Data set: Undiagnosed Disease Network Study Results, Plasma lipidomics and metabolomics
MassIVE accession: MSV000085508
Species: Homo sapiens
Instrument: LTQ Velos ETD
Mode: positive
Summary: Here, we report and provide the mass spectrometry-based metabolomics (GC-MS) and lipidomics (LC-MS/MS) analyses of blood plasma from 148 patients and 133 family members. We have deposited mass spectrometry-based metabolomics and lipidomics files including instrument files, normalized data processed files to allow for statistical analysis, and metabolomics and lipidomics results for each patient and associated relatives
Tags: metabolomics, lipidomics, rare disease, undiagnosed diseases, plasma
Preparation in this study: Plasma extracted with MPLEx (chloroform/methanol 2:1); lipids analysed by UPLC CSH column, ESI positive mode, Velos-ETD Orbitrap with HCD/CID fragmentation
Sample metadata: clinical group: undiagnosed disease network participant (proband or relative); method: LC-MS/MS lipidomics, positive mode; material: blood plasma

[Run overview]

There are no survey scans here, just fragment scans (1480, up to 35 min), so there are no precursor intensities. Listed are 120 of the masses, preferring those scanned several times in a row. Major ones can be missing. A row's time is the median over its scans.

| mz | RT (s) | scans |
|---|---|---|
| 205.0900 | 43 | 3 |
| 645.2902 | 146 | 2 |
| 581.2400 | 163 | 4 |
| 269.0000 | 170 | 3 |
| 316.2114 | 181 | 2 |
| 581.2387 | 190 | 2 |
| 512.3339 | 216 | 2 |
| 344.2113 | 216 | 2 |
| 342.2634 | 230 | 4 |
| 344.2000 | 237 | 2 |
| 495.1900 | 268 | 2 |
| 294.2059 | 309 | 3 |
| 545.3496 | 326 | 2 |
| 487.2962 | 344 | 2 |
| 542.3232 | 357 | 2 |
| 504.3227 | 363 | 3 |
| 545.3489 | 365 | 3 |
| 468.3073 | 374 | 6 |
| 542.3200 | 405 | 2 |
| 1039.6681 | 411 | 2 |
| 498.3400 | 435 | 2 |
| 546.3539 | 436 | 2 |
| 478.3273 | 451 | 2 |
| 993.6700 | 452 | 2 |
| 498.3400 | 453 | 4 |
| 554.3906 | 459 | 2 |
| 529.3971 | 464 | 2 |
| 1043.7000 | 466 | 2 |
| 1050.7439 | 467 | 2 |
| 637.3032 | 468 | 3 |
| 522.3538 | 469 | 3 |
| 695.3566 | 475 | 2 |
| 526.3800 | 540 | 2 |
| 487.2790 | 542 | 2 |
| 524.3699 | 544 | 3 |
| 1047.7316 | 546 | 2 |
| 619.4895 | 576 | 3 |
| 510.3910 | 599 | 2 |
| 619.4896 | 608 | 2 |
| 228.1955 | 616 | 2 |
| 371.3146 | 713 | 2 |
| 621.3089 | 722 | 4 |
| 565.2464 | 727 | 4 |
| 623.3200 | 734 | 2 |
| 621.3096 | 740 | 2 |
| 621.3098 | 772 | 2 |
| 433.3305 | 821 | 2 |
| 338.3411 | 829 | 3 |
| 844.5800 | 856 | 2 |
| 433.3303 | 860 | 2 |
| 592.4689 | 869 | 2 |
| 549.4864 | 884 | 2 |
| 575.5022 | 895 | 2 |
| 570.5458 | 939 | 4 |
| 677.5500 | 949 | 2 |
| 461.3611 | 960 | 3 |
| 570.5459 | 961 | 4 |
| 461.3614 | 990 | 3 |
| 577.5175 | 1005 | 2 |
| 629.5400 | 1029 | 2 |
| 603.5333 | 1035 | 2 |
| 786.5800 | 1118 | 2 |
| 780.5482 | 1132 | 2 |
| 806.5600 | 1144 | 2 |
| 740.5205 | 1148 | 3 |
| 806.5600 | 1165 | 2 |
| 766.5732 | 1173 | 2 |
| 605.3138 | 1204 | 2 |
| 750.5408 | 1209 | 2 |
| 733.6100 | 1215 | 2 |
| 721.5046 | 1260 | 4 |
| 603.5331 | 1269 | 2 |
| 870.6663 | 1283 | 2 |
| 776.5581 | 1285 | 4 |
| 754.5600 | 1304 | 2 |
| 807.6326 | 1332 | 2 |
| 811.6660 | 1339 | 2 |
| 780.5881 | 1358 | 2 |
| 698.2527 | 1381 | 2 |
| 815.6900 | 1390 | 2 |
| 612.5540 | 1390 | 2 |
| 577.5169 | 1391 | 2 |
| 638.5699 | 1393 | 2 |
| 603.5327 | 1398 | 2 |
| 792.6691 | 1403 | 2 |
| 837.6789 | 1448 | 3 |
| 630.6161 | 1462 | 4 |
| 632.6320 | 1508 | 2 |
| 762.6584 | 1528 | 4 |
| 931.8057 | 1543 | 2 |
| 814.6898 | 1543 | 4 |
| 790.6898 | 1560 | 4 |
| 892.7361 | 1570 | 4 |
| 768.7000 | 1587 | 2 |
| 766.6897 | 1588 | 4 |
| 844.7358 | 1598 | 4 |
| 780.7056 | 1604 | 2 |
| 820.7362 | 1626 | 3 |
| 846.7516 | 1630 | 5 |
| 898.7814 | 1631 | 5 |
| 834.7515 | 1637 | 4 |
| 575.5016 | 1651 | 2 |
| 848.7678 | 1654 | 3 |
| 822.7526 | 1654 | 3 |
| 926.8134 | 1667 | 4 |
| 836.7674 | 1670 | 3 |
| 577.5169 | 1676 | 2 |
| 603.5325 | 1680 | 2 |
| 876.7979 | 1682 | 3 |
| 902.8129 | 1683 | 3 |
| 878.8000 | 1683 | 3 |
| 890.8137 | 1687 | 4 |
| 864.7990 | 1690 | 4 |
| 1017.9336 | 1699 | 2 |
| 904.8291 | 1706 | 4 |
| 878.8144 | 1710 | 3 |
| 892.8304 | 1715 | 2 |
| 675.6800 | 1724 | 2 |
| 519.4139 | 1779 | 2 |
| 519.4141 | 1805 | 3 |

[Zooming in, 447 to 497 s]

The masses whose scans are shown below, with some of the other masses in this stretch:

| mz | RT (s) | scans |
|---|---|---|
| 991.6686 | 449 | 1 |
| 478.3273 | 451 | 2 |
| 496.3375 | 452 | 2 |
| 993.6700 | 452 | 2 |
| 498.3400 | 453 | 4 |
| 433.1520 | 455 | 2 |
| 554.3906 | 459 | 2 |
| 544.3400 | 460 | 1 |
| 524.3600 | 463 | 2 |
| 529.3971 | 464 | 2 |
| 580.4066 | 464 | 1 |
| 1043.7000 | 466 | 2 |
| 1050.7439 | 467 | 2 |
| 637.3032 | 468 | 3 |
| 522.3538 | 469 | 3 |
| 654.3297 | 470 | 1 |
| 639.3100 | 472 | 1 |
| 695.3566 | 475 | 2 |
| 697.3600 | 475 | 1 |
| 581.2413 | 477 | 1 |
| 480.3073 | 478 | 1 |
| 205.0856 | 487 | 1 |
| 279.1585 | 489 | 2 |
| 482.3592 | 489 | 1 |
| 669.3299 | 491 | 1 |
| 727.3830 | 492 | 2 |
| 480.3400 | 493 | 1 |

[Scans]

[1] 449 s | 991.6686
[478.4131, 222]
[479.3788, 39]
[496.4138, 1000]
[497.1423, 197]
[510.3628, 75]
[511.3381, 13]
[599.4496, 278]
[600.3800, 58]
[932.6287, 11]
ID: Ion formula probably C48H101N2O14P2+. This scan alone may not settle the call. Confidence 0.74.
Peaks:
  600.3800 C28H60NO8P2+

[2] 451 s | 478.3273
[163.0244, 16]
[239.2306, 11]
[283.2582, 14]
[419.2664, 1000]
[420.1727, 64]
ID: The ion is C24H49NO6P+. This scan alone may not settle the call.

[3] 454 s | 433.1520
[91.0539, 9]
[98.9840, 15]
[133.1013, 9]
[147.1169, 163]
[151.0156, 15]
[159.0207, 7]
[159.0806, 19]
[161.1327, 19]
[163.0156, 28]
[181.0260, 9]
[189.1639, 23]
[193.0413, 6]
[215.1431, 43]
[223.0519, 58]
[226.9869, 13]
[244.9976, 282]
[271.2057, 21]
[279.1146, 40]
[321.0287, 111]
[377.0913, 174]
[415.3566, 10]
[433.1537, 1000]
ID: Neutral losses: C4H8 to 377.0913. Fragments with one fitting formula: 161.1327 C12H17+, 147.1169 C11H15+. Candidate ion formulas, none certain: C24H27NaO4P+, score 0.09. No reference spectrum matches.

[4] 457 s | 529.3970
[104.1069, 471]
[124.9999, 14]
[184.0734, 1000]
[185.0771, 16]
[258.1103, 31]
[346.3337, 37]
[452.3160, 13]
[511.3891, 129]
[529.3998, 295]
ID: Neutral losses: H2O to 511.3891. Candidate ion formulas, none certain: C32H53N2O4+, score 0.63; C25H58N2O7P+, score 0.21. If right, neutral C32H52N2O4, [M+H]+. Under C32H53N2O4+: peaks explained: 511.3891 C32H51N2O3+, 104.1069 C5H14NO+. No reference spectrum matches.

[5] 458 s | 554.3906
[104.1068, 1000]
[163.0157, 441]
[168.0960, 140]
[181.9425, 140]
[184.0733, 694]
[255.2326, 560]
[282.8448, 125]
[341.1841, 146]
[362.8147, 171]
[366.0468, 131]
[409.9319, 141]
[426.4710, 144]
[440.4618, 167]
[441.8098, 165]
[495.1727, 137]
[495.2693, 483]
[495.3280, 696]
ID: Ion formula probably C26H57N3O7P+. This scan alone may not settle the call. Confidence 0.71.
Peaks:
  341.1841 C13H30N2O6P+
  255.2326 C16H31O2+
  184.0733 C5H15NO4P+
  163.0157 C5H8O4P+
  104.1068 C5H14NO+

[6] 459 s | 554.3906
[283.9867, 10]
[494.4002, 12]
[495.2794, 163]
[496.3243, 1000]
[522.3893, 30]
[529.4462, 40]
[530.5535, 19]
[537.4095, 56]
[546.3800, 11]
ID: Ion formula probably C26H57N3O7P+. This scan alone may not settle the call.

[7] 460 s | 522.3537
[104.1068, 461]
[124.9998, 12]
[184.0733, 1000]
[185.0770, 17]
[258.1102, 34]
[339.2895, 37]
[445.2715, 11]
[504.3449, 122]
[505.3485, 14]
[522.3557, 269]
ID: Fragments are those of a lysophosphatidylcholine. Mass fits LPC 18:1, C26H52NO7P, as [M+H]+. Double-bond position and branching are not determined.
Peaks:
  522.3557 C26H53NO7P+ (precursor)
  504.3449 C26H51NO6P+
  184.0733 C5H15NO4P+
  104.1068 C5H14NO+

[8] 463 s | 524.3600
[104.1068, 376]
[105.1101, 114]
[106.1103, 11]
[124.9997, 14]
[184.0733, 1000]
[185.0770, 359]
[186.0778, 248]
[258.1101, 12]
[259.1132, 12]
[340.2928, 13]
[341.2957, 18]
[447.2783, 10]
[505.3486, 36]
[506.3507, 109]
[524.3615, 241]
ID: Ion formula probably C26H53NO7P+. The selected precursor is its M+2 isotope peak. Confidence 0.83.

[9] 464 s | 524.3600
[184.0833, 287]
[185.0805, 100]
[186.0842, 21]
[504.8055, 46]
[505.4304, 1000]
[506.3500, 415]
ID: Ion formula probably C26H53NO7P+. The selected precursor is its M+2 isotope peak.

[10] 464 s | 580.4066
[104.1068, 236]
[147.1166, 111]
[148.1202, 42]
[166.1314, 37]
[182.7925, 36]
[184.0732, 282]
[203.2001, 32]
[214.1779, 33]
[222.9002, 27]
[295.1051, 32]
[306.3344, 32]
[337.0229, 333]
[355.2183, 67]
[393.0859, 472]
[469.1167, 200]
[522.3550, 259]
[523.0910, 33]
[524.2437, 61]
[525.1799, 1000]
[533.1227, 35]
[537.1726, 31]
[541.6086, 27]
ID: Ion formula probably C28H59N3O7P+. This scan alone may not settle the call. Much of the strong signal is not assigned to this ion.

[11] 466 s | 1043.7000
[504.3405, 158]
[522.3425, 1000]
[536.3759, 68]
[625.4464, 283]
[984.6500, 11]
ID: Elutes with scan 7, and the two masses fit one molecule, C26H52NO7P, as [M+H]+ there and [2M+H]+ here. That would make the ion C52H105N2O14P2+.

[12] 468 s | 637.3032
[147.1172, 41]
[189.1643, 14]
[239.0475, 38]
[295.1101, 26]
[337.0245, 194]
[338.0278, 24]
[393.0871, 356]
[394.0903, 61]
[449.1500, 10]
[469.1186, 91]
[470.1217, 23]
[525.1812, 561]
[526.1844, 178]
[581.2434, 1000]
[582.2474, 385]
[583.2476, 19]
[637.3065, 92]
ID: Ion formula probably C33H51O8P2+. Confidence 0.58.
Candidates for C33H50O8P2 [M+H]+, with the chance of each:
  CC(C)(C)c1ccc(OP2(=O)OCC3(CO2)COP(=O)(Oc2ccc(C(C)(C)C)cc2C(C)(C)C)OC3)c(C(C)(C)C)c1: 0.47
  none of these: 0.53
Peaks:
  637.3065 C33H51O8P2+ (precursor)
  581.2434 C29H43O8P2+
  525.1812 C25H35O8P2+
  469.1186 C21H27O8P2+
  393.0871 C15H23O8P2+
  337.0245 C11H15O8P2+
  147.1172 C11H15+

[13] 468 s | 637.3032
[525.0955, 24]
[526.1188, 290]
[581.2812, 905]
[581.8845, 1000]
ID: Ion formula probably C33H51O8P2+. This ion alone may not settle the call. Much of the strong signal is not assigned to this ion.

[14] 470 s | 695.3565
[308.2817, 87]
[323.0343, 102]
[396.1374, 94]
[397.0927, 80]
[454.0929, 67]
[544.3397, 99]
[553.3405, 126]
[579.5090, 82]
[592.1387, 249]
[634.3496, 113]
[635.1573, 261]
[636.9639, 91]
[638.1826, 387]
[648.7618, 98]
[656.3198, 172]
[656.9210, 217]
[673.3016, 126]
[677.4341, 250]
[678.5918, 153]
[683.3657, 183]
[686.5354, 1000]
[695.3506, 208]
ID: Ion formula probably C35H57N2O8P2+. This ion alone may not settle the call. Much of the strong signal is not assigned to this ion.

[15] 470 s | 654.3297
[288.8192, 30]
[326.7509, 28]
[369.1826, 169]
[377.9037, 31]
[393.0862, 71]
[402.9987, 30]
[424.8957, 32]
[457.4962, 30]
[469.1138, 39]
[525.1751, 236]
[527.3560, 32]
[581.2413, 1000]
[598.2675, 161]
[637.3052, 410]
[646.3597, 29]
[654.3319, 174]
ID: Ion formula probably C33H54NO8P2+. Confidence 0.58.
Candidates for C33H50O8P2 [M+NH4]+, with the chance of each:
  CC(C)(C)c1ccc(OP2(=O)OCC3(CO2)COP(=O)(Oc2ccc(C(C)(C)C)cc2C(C)(C)C)OC3)c(C(C)(C)C)c1: 0.33
  none of these: 0.67
Peaks:
  654.3319 C33H54NO8P2+ (precursor)
  637.3052 C33H51O8P2+
  598.2675 C29H46NO8P2+
  581.2413 C29H43O8P2+
  393.0862 C15H23O8P2+
  369.1826 C19H30O5P+

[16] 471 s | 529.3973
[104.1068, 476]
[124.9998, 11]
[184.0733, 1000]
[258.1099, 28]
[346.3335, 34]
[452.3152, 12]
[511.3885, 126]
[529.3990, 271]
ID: Neutral losses: H2O to 511.3885. Candidate ion formulas, none certain: C32H53N2O4+, score 0.64; C25H58N2O7P+, score 0.33. If right, neutral C32H52N2O4, [M+H]+. Under C32H53N2O4+: fragment formulas: 511.3885 C32H51N2O3+, 104.1068 C5H14NO+. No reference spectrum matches.

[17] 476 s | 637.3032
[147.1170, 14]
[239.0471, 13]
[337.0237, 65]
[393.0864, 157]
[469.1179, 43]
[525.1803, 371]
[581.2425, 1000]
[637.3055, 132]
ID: Ion formula probably C33H51O8P2+. This ion alone may not settle the call. Confidence 0.71.
Peaks:
  637.3055 C33H51O8P2+ (precursor)
  581.2425 C29H43O8P2+
  525.1803 C25H35O8P2+
  469.1179 C21H27O8P2+
  393.0864 C15H23O8P2+
  337.0237 C11H15O8P2+

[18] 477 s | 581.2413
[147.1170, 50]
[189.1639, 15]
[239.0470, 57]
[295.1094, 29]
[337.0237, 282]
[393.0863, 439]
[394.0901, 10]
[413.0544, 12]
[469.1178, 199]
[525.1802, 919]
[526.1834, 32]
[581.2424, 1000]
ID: Neutral losses: C4H8 to 525.1802. Fragments with one fitting formula: 147.1170 C11H15+. Candidate ion formulas, none certain: C30H37N4O6S+, score 0.09. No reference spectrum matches.

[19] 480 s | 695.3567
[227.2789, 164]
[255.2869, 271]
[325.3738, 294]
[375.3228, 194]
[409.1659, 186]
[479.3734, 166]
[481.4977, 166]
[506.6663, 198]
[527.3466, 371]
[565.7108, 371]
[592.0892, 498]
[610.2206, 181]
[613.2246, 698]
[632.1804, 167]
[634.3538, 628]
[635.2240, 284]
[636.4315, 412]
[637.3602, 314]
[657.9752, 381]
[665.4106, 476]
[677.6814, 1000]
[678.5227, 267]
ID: Ion formula probably C35H57N2O8P2+. This ion alone may not settle the call.

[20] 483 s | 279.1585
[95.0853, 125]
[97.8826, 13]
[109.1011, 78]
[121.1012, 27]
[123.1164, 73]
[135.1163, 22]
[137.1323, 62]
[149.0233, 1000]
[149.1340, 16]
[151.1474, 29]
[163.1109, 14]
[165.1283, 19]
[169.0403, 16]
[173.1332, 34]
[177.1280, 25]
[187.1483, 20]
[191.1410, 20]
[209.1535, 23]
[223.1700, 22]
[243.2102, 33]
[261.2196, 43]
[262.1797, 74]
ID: Ion C16H23O4+, likely [M+H]+ of C16H22O4; structure open. Confidence 0.95. Class: Benzene and substituted derivatives.
Peaks:
  149.0233 C8H5O3+
  137.1323 C10H17+
  123.1164 C9H15+
  109.1011 C8H13+
  95.0853 C7H11+

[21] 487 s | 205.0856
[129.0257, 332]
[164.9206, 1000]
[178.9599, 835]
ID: Likely inorganic or metal-containing ion. This scan alone may not settle the call. Confidence 0.78.

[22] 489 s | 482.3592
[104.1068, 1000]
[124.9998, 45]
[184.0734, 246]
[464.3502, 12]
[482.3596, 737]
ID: Probably LPC O-16:0, C24H52NO6P, as [M+H]+. Confidence 0.84.
Peaks:
  482.3596 C24H53NO6P+ (precursor)
  184.0734 C5H15NO4P+
  124.9998 C2H6O4P+
  104.1068 C5H14NO+

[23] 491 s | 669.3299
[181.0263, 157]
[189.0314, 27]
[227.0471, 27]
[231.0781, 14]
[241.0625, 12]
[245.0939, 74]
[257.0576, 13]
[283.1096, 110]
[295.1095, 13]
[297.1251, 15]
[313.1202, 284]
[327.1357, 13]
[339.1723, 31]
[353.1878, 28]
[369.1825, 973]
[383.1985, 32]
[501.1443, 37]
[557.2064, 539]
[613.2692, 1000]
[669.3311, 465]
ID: Neutral losses: C4H8 to 613.2692. Candidate ion formulas, none certain: C34H55O9P2+, score 0.25. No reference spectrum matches.

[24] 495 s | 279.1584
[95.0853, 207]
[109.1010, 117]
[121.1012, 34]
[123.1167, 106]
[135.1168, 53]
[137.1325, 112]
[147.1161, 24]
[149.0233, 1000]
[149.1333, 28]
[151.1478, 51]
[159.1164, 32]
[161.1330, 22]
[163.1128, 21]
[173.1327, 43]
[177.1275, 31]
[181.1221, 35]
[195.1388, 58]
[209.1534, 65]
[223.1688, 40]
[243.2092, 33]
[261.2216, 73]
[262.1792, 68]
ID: Ion C16H23O4+, likely [M+H]+ of C16H22O4; structure open. Confidence 0.90. Class: Benzene and substituted derivatives.
Peaks:
  209.1534 C13H21O2+
  195.1388 C12H19O2+
  173.1327 C13H17+
  151.1478 C11H19+
  149.0233 C8H5O3+
  137.1325 C10H17+
  135.1168 C10H15+
  123.1167 C9H15+
  109.1010 C8H13+
  95.0853 C7H11+

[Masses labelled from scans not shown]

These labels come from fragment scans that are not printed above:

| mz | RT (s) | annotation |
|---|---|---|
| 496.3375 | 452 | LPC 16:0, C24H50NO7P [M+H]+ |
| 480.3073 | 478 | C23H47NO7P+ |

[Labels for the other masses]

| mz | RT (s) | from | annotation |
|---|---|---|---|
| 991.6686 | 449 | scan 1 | tentatively C48H101N2O14P2+ |
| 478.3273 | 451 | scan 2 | probably C24H49NO6P+ |
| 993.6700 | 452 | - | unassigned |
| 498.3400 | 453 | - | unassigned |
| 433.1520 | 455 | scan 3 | unassigned |
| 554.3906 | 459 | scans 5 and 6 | tentatively C26H57N3O7P+ |
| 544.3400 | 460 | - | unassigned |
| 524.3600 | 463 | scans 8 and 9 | perhaps an isotope peak of C26H53NO7P+ |
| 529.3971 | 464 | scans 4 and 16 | unassigned |
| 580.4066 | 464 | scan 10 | tentatively C28H59N3O7P+ (the spectrum may be mixed) |
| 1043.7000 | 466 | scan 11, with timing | probably [2M+H]+ of the molecule that gives 522.3538 (LPC 18:1) |
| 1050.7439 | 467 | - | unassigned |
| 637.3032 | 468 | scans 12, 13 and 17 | tentatively C33H51O8P2+ |
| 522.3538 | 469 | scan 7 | LPC 18:1, C26H52NO7P [M+H]+ |
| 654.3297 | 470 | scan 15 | tentatively C33H54NO8P2+ |
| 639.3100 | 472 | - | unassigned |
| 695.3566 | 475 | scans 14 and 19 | tentatively C35H57N2O8P2+ (the spectrum may be mixed) |
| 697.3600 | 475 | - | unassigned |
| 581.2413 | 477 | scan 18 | unassigned |
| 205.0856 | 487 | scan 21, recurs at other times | probably an inorganic or metal-containing ion (perhaps background, or a peak's tail) |
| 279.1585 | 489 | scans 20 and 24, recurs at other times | probably C16H22O4 [M+H]+ (perhaps background, or a peak's tail) |
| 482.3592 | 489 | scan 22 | likely LPC O-16:0, C24H52NO6P [M+H]+ |
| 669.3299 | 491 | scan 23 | unassigned |
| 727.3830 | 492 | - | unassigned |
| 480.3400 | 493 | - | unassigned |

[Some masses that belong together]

- At 469 s, 2 masses probably come from one molecule, LPC 18:1 (C26H52NO7P): 522.3538 [M+H]+ and 1043.7000 [2M+H]+.